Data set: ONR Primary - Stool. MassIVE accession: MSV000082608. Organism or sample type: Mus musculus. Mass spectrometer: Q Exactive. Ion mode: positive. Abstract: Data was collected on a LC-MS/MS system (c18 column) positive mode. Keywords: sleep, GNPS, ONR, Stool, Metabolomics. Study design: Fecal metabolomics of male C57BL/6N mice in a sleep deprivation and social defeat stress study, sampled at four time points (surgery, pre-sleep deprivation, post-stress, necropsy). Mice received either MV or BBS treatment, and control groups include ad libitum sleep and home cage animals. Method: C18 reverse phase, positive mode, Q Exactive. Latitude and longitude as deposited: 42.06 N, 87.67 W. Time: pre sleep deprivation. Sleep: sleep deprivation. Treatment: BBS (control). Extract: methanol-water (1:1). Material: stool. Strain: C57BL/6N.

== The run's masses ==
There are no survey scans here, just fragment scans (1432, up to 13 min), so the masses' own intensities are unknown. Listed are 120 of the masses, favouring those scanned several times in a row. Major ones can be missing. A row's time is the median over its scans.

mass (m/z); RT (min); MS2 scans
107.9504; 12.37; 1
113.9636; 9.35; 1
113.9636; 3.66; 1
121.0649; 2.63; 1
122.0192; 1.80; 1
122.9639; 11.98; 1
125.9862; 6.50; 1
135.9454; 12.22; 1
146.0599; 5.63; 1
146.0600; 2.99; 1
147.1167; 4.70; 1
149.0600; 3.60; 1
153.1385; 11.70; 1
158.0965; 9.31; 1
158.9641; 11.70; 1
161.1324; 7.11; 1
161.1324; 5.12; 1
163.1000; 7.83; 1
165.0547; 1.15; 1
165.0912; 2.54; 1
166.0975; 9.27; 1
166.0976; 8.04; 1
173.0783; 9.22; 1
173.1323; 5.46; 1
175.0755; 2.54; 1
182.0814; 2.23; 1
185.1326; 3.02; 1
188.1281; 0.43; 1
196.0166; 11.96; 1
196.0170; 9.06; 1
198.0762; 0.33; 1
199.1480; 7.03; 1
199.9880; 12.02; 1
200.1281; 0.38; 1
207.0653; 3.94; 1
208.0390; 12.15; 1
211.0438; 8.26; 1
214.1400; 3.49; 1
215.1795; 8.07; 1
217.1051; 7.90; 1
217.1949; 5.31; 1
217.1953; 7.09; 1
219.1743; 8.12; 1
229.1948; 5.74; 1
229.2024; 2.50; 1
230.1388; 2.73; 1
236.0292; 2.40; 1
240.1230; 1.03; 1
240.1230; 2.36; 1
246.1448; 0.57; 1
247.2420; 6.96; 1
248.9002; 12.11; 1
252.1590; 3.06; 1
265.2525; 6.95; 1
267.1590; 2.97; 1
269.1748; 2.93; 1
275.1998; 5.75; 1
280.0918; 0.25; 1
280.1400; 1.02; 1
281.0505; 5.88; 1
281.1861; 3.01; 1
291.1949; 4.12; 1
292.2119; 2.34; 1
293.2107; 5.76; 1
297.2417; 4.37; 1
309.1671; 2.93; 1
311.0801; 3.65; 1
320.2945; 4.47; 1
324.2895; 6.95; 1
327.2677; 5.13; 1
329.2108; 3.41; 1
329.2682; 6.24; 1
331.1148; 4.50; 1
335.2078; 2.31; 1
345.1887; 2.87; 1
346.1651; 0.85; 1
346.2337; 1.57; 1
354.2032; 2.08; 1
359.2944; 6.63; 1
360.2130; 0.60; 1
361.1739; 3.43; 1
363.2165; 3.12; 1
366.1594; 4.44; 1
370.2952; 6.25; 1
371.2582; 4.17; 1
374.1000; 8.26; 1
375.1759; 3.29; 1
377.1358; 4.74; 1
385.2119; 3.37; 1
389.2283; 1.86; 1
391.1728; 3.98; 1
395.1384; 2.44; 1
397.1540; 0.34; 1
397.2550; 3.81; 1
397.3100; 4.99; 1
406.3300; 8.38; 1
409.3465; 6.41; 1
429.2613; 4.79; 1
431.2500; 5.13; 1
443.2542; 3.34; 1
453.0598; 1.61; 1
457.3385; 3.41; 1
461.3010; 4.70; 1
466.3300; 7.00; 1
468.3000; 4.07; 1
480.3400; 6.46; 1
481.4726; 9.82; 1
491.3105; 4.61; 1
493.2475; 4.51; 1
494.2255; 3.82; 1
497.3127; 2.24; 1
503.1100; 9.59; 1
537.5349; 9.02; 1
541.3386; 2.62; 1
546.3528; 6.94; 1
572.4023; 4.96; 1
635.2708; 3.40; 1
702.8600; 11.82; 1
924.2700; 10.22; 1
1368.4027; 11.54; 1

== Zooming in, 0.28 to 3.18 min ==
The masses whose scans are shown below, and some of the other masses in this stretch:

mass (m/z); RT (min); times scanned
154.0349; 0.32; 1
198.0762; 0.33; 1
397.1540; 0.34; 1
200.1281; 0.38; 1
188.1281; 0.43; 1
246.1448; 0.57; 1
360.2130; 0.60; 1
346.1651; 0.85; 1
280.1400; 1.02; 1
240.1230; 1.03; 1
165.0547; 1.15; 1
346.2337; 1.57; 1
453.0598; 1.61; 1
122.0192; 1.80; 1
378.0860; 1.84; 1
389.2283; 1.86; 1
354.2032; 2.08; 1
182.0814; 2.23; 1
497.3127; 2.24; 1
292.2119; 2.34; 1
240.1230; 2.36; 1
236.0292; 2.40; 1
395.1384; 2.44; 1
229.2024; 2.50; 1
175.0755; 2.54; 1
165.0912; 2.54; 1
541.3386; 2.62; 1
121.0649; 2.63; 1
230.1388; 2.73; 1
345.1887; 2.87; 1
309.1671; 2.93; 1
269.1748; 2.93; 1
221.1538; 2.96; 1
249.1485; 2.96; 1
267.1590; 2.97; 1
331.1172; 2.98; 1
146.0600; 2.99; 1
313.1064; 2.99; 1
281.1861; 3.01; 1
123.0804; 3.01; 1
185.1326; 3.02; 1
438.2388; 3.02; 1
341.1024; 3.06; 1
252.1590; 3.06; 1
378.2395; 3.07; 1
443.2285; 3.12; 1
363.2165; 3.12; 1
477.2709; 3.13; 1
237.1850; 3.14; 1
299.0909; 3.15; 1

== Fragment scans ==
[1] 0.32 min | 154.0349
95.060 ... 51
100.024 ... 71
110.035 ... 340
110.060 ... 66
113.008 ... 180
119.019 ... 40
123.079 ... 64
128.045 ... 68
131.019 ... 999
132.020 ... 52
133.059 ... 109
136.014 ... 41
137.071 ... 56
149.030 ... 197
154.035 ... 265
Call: Small ions: 110.035 C4H4N3O+. Formula: undetermined. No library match.

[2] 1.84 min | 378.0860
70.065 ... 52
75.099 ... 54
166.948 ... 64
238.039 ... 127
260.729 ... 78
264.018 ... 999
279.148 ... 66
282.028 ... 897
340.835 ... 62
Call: Small ions: 70.065 C4H8N+. Candidate ion formulas, none certain: C14H20NO9S+, score 0.36. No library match.

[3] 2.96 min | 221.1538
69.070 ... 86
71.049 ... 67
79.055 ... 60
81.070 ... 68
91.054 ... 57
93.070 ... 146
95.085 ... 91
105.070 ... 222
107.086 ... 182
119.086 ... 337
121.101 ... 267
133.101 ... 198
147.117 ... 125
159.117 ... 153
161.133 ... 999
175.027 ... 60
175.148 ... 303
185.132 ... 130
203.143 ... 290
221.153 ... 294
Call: Ion C14H21O2+, likely [M+H]+ of C14H20O2; structure open. (p = 0.85).
Annotated peaks: m/z 69.070 C5H9+; m/z 71.049 C4H7O+; m/z 79.055 C6H7+; m/z 81.070 C6H9+; m/z 91.054 C7H7+; m/z 93.070 C7H9+; m/z 95.085 C7H11+; m/z 105.070 C8H9+; m/z 107.086 C8H11+; m/z 119.086 C9H11+; m/z 121.101 C9H13+; m/z 133.101 C10H13+; m/z 147.117 C11H15+; m/z 159.117 C12H15+; m/z 161.133 C12H17+; m/z 175.148 C13H19+; m/z 185.132 C14H17+; m/z 203.143 C14H19O+; m/z 221.153 C14H21O2+ precursor

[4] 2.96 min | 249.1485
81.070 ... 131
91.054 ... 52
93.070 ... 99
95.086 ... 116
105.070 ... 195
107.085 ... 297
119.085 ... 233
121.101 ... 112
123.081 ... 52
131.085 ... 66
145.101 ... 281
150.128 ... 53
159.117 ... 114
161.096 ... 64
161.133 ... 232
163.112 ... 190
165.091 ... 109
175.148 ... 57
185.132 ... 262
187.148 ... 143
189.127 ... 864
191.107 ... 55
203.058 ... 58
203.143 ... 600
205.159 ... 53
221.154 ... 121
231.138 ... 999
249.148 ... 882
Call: Ion formula C15H21O3+; adduct and structure open. (p = 1.00).
Annotated peaks: m/z 81.070 C6H9+; m/z 91.054 C7H7+; m/z 93.070 C7H9+; m/z 95.086 C7H11+; m/z 105.070 C8H9+; m/z 107.085 C8H11+; m/z 119.085 C9H11+; m/z 121.101 C9H13+; m/z 123.081 C8H11O+; m/z 131.085 C10H11+; m/z 145.101 C11H13+; m/z 159.117 C12H15+; m/z 161.096 C11H13O+; m/z 161.133 C12H17+; m/z 163.112 C11H15O+; m/z 165.091 C10H13O2+; m/z 175.148 C13H19+; m/z 185.132 C14H17+; m/z 187.148 C14H19+; m/z 189.127 C13H17O+; m/z 191.107 C12H15O2+; m/z 203.143 C14H19O+; m/z 205.159 C14H21O+; m/z 221.154 C14H21O2+; m/z 231.138 C15H19O2+; m/z 249.148 C15H21O3+ precursor

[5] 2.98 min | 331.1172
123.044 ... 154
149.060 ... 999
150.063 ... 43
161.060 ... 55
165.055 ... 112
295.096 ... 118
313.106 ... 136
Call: Ion C18H19O6+, likely [M+H]+ of C18H18O6; structure open. (p = 0.99).
Annotated peaks: m/z 123.044 C7H7O2+; m/z 149.060 C9H9O2+; m/z 161.060 C10H9O2+; m/z 165.055 C9H9O3+; m/z 295.096 C18H15O4+; m/z 313.106 C18H17O5+
Structure candidates for C18H18O6 [M+H]+, most likely first: 3,4-bis[(3,4-dihydroxyphenyl)methyl]oxolan-2-one, O=C1OCC(Cc2ccc(O)c(O)c2)C1Cc1ccc(O)c(O)c1 (0.13); O=C1OCC(Cc2cc(O)cc(O)c2)C1Cc1cc(O)cc(O)c1 (in silico) (0.06); something else (0.81)

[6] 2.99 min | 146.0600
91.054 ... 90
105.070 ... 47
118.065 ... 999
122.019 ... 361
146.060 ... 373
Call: Ion formula C9H8NO+; adduct and structure open. (p = 1.00).
Annotated peaks: m/z 91.054 C7H7+; m/z 118.065 C8H8N+; m/z 146.060 C9H8NO+ precursor

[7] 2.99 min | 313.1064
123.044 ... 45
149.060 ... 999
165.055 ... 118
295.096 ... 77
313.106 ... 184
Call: Comes out with scan 5, and together they fit one molecule, C18H18O6, as [M+H]+ there and [M+H-H2O]+ here. That would make the ion C18H17O5+.
Annotated peaks: m/z 123.044 C7H7O2+; m/z 149.060 C9H9O2+; m/z 165.055 C9H9O3+; m/z 295.096 C18H15O4+; m/z 313.106 C18H17O5+ precursor

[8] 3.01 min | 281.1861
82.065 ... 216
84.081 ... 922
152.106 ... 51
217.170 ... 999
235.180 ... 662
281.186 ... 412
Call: Tentative composition C15H25N2O3+. (p = 0.62).
Annotated peaks: m/z 82.065 C5H8N+; m/z 84.081 C5H10N+; m/z 152.106 C9H14NO+; m/z 217.170 C14H21N2+; m/z 235.180 C14H23N2O+; m/z 281.186 C15H25N2O3+ precursor

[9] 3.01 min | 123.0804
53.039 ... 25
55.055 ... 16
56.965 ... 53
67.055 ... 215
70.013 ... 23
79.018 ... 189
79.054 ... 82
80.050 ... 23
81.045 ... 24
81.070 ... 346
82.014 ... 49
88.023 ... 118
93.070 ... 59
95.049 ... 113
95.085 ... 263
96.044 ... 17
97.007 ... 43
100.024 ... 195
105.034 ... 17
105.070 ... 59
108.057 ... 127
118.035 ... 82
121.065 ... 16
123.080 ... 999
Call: Ion C8H11O+, likely [M+H]+ of C8H10O; structure open. (p = 0.95).
Annotated peaks: m/z 53.039 C4H5+; m/z 55.055 C4H7+; m/z 67.055 C5H7+; m/z 79.018 C5H3O+; m/z 79.054 C6H7+; m/z 81.070 C6H9+; m/z 93.070 C7H9+; m/z 95.049 C6H7O+; m/z 95.085 C7H11+; m/z 105.070 C8H9+; m/z 108.057 C7H8O+•; m/z 123.080 C8H11O+ precursor
Structure candidates for C8H10O [M+H]+, most likely first: 4-Ethylphenol, CCc1ccc(O)cc1 (0.13); 1-Phenylethanol, CC(O)c1ccccc1 (0.05); 2-Methylbenzyl alcohol, Cc1ccccc1CO (0.04); 2,6-Xylenol, Cc1cccc(C)c1O (0.03); something else (0.75)

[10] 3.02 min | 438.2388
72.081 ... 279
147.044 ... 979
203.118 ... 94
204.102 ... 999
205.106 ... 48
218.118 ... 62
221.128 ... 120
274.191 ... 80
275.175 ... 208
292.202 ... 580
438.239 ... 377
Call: [M+H]+, C25H31N3O4, O=C(C=Cc1ccc(O)cc1)NCCCCNCCCNC(=O)C=Cc1ccc(O)cc1, Dicoumaroyl Spermidine [level 2].
Annotated peaks: m/z 72.081 C4H10N+; m/z 147.044 C9H7O2+ coumaroyl acylium; m/z 203.118 C12H15N2O+; m/z 204.102 C12H14NO2+ from *CCCNC(=O)C=Cc1ccc(O)cc1; m/z 221.128 C12H17N2O2+ from *NCCCNC(=O)C=Cc1ccc(O)cc1; m/z 274.191 C16H24N3O+; m/z 275.175 C16H23N2O2+; m/z 292.202 C16H26N3O2+; m/z 438.239 C25H32N3O4+ precursor

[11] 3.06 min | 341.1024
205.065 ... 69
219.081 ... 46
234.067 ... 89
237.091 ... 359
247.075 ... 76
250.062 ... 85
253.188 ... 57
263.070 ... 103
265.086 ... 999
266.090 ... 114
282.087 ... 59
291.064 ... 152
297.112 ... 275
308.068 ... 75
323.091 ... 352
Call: Ion C19H17O6+, likely [M+H]+ of C19H16O6; structure open. (p = 0.97).
Annotated peaks: m/z 205.065 C15H9O+; m/z 219.081 C16H11O+; m/z 237.091 C16H13O2+; m/z 247.075 C17H11O2+; m/z 263.070 C17H11O3+; m/z 265.086 C17H13O3+; m/z 291.064 C18H11O4+; m/z 297.112 C18H17O4+; m/z 323.091 C19H15O5+

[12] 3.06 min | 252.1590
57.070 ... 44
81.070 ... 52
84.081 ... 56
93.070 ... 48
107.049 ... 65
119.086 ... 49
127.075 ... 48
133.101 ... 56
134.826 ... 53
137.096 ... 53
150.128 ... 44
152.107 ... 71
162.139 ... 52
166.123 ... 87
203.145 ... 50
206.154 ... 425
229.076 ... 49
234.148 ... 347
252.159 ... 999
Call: Ion formula C14H22NO3+; adduct and structure open. (p = 0.97).
Annotated peaks: m/z 57.070 C4H9+; m/z 81.070 C6H9+; m/z 84.081 C5H10N+; m/z 93.070 C7H9+; m/z 107.049 C7H7O+; m/z 119.086 C9H11+; m/z 127.075 C7H11O2+; m/z 133.101 C10H13+; m/z 137.096 C9H13O+; m/z 150.128 C10H16N+; m/z 152.107 C9H14NO+; m/z 162.139 C12H18+•; m/z 166.123 C10H16NO+; m/z 206.154 C13H20NO+; m/z 234.148 C14H20NO2+; m/z 252.159 C14H22NO3+ precursor
Structure candidates for C14H21NO3 [M+H]+, most likely first: CN1CCC2C(C)(C)C(=O)C(C=O)CC2(C)C1=O (0.06); CC(O)C1N=C2C(OC1=O)C1CCC2(C)C1(C)C (0.05); something else (0.89)

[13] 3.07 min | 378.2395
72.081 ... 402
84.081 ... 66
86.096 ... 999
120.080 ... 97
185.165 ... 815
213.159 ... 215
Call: Ion C20H32N3O4+, likely [M+H]+ of C20H31N3O4; structure open. (p = 0.99).
Annotated peaks: m/z 72.081 C4H10N+; m/z 84.081 C5H10N+; m/z 86.096 C5H12N+; m/z 120.080 C8H10N+; m/z 185.165 C10H21N2O+; m/z 213.159 C11H21N2O2+
Structure candidates for C20H31N3O4 [M+H]+, most likely first: Ile-Val-Phe, CCC(C)C(N)C(=O)NC(C(=O)NC(Cc1ccccc1)C(=O)O)C(C)C (0.44); Leu-Val-Phe, CC(C)CC(N)C(=O)NC(C(=O)NC(Cc1ccccc1)C(=O)O)C(C)C (0.04); Val-Ile-Phe, CCC(C)C(NC(=O)C(N)C(C)C)C(=O)NC(Cc1ccccc1)C(=O)O (0.03); something else (0.49)

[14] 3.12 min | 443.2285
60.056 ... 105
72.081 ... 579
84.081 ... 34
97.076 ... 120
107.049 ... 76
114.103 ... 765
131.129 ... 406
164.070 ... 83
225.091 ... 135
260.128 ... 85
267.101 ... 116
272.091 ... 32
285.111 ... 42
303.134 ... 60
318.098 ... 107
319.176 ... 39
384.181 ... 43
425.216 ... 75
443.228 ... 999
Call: Ion C23H31N4O5+, likely [M+H]+ of C23H30N4O5; structure open. (p = 0.98).
Annotated peaks: m/z 72.081 C4H10N+; m/z 84.081 C5H10N+; m/z 97.076 C5H9N2+; m/z 107.049 C7H7O+; m/z 114.103 C5H12N3+; m/z 131.129 C5H15N4+; m/z 164.070 C9H10NO2+; m/z 225.091 C15H13O2+; m/z 260.128 C15H18NO3+; m/z 267.101 C17H15O3+; m/z 272.091 C15H14NO4+; m/z 285.111 C17H17O4+; m/z 303.134 C16H19N2O4+; m/z 319.176 C16H23N4O3+; m/z 384.181 C22H26NO5+; m/z 443.228 C23H31N4O5+ precursor

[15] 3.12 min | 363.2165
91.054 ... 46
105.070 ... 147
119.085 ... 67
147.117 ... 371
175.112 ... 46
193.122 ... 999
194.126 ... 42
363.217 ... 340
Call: Ion C21H31O5+, likely [M+H]+ of C21H30O5; structure open. (p = 0.73).
Annotated peaks: m/z 91.054 C7H7+; m/z 105.070 C8H9+; m/z 119.085 C9H11+; m/z 147.117 C11H15+; m/z 175.112 C12H15O+; m/z 193.122 C12H17O2+; m/z 363.217 C21H31O5+ precursor

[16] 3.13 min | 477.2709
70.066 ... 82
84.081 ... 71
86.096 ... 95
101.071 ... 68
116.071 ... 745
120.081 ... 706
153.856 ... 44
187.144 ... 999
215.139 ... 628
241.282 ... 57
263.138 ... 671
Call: Ion C24H37N4O6+, likely [M+H]+ of C24H36N4O6; structure open. (p = 0.98).
Annotated peaks: m/z 70.066 C4H8N+; m/z 84.081 C5H10N+; m/z 86.096 C5H12N+; m/z 101.071 C4H9N2O+; m/z 116.071 C5H10NO2+; m/z 120.081 C8H10N+; m/z 187.144 C9H19N2O2+; m/z 215.139 C10H19N2O3+; m/z 263.138 C14H19N2O3+
Structure candidates for C24H36N4O6 [M+H]+, most likely first: CCC(C)C(NC(=O)C(N)C(C)O)C(=O)NC(Cc1ccccc1)C(=O)N1CCCC1C(=O)O (in silico) (0.19); CC(C)CC(NC(=O)C(N)C(C)O)C(=O)NC(Cc1ccccc1)C(=O)N1CCCC1C(=O)O (in silico) (0.03); something else (0.78)

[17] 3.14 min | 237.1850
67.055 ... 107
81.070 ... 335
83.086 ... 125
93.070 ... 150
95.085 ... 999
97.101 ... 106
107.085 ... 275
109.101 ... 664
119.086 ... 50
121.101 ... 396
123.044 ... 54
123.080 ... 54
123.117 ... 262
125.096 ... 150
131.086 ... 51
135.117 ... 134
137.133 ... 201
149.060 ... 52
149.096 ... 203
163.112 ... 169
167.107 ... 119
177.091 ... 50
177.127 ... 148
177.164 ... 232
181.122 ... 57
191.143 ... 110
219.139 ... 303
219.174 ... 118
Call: Ion C15H25O2+, likely [M+H]+ of C15H24O2; structure open. (p = 0.84).
Annotated peaks: m/z 67.055 C5H7+; m/z 81.070 C6H9+; m/z 83.086 C6H11+; m/z 93.070 C7H9+; m/z 95.085 C7H11+; m/z 97.101 C7H13+; m/z 107.085 C8H11+; m/z 109.101 C8H13+; m/z 119.086 C9H11+; m/z 121.101 C9H13+; m/z 123.044 C7H7O2+; m/z 123.080 C8H11O+; m/z 123.117 C9H15+; m/z 125.096 C8H13O+; m/z 135.117 C10H15+; m/z 137.133 C10H17+; m/z 149.096 C10H13O+; m/z 163.112 C11H15O+; m/z 167.107 C10H15O2+; m/z 177.127 C12H17O+; m/z 177.164 C13H21+; m/z 181.122 C11H17O2+; m/z 191.143 C13H19O+; m/z 219.174 C15H23O+

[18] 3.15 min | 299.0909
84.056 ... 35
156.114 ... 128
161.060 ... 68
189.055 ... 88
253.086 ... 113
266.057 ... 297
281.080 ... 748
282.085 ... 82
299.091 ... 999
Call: Ion C17H15O5+, likely [M+H]+ of C17H14O5; structure open. (p = 0.89).
Annotated peaks: m/z 161.060 C10H9O2+; m/z 189.055 C11H9O3+; m/z 253.086 C16H13O3+; m/z 266.057 C16H10O4+•; m/z 281.080 C17H13O4+; m/z 299.091 C17H15O5+ precursor

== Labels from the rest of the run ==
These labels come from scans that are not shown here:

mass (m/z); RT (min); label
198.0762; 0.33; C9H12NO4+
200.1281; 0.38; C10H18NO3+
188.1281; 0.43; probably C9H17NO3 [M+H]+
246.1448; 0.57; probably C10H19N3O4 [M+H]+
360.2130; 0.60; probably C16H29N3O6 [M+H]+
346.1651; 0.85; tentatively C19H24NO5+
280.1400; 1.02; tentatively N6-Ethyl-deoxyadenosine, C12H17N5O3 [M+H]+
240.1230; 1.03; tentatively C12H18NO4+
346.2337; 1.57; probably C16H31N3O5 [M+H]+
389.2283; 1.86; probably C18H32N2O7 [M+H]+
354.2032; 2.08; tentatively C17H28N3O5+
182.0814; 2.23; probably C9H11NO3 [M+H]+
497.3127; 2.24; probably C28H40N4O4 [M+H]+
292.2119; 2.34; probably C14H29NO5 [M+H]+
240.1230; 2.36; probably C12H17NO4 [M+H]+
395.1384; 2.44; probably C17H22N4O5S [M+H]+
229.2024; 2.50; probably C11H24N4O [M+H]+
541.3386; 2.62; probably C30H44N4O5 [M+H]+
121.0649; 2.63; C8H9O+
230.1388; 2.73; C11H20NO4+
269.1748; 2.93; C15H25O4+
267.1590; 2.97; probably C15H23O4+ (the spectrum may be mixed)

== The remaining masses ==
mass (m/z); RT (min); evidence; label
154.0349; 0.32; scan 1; not assigned
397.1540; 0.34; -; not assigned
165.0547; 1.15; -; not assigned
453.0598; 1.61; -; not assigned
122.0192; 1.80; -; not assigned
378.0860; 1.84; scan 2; not assigned
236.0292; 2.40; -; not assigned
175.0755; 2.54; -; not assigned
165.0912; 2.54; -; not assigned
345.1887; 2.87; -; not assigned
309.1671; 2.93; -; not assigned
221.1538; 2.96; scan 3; probably C14H20O2 [M+H]+
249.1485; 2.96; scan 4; C15H21O3+
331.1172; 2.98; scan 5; probably C18H18O6 [M+H]+
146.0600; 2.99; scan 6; C9H8NO+
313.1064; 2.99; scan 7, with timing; probably [M+H-H2O]+ of the molecule that gives 331.1172 (C18H18O6)
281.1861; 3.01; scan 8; tentatively C15H25N2O3+
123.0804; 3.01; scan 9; probably C8H10O [M+H]+
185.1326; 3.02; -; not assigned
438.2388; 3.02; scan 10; putatively Dicoumaroyl Spermidine, C25H31N3O4 [M+H]+
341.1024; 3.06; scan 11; probably C19H16O6 [M+H]+
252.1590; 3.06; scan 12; C14H22NO3+
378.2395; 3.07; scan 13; probably C20H31N3O4 [M+H]+
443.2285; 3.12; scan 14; probably C23H30N4O5 [M+H]+
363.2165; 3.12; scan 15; probably C21H30O5 [M+H]+
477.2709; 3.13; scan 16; probably C24H36N4O6 [M+H]+
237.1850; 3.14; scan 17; probably C15H24O2 [M+H]+
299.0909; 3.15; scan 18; probably C17H14O5 [M+H]+

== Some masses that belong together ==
- At 2.98 min, 2 masses probably come from one molecule, C18H18O6: 331.1172 [M+H]+ and 313.1064 [M+H-H2O]+.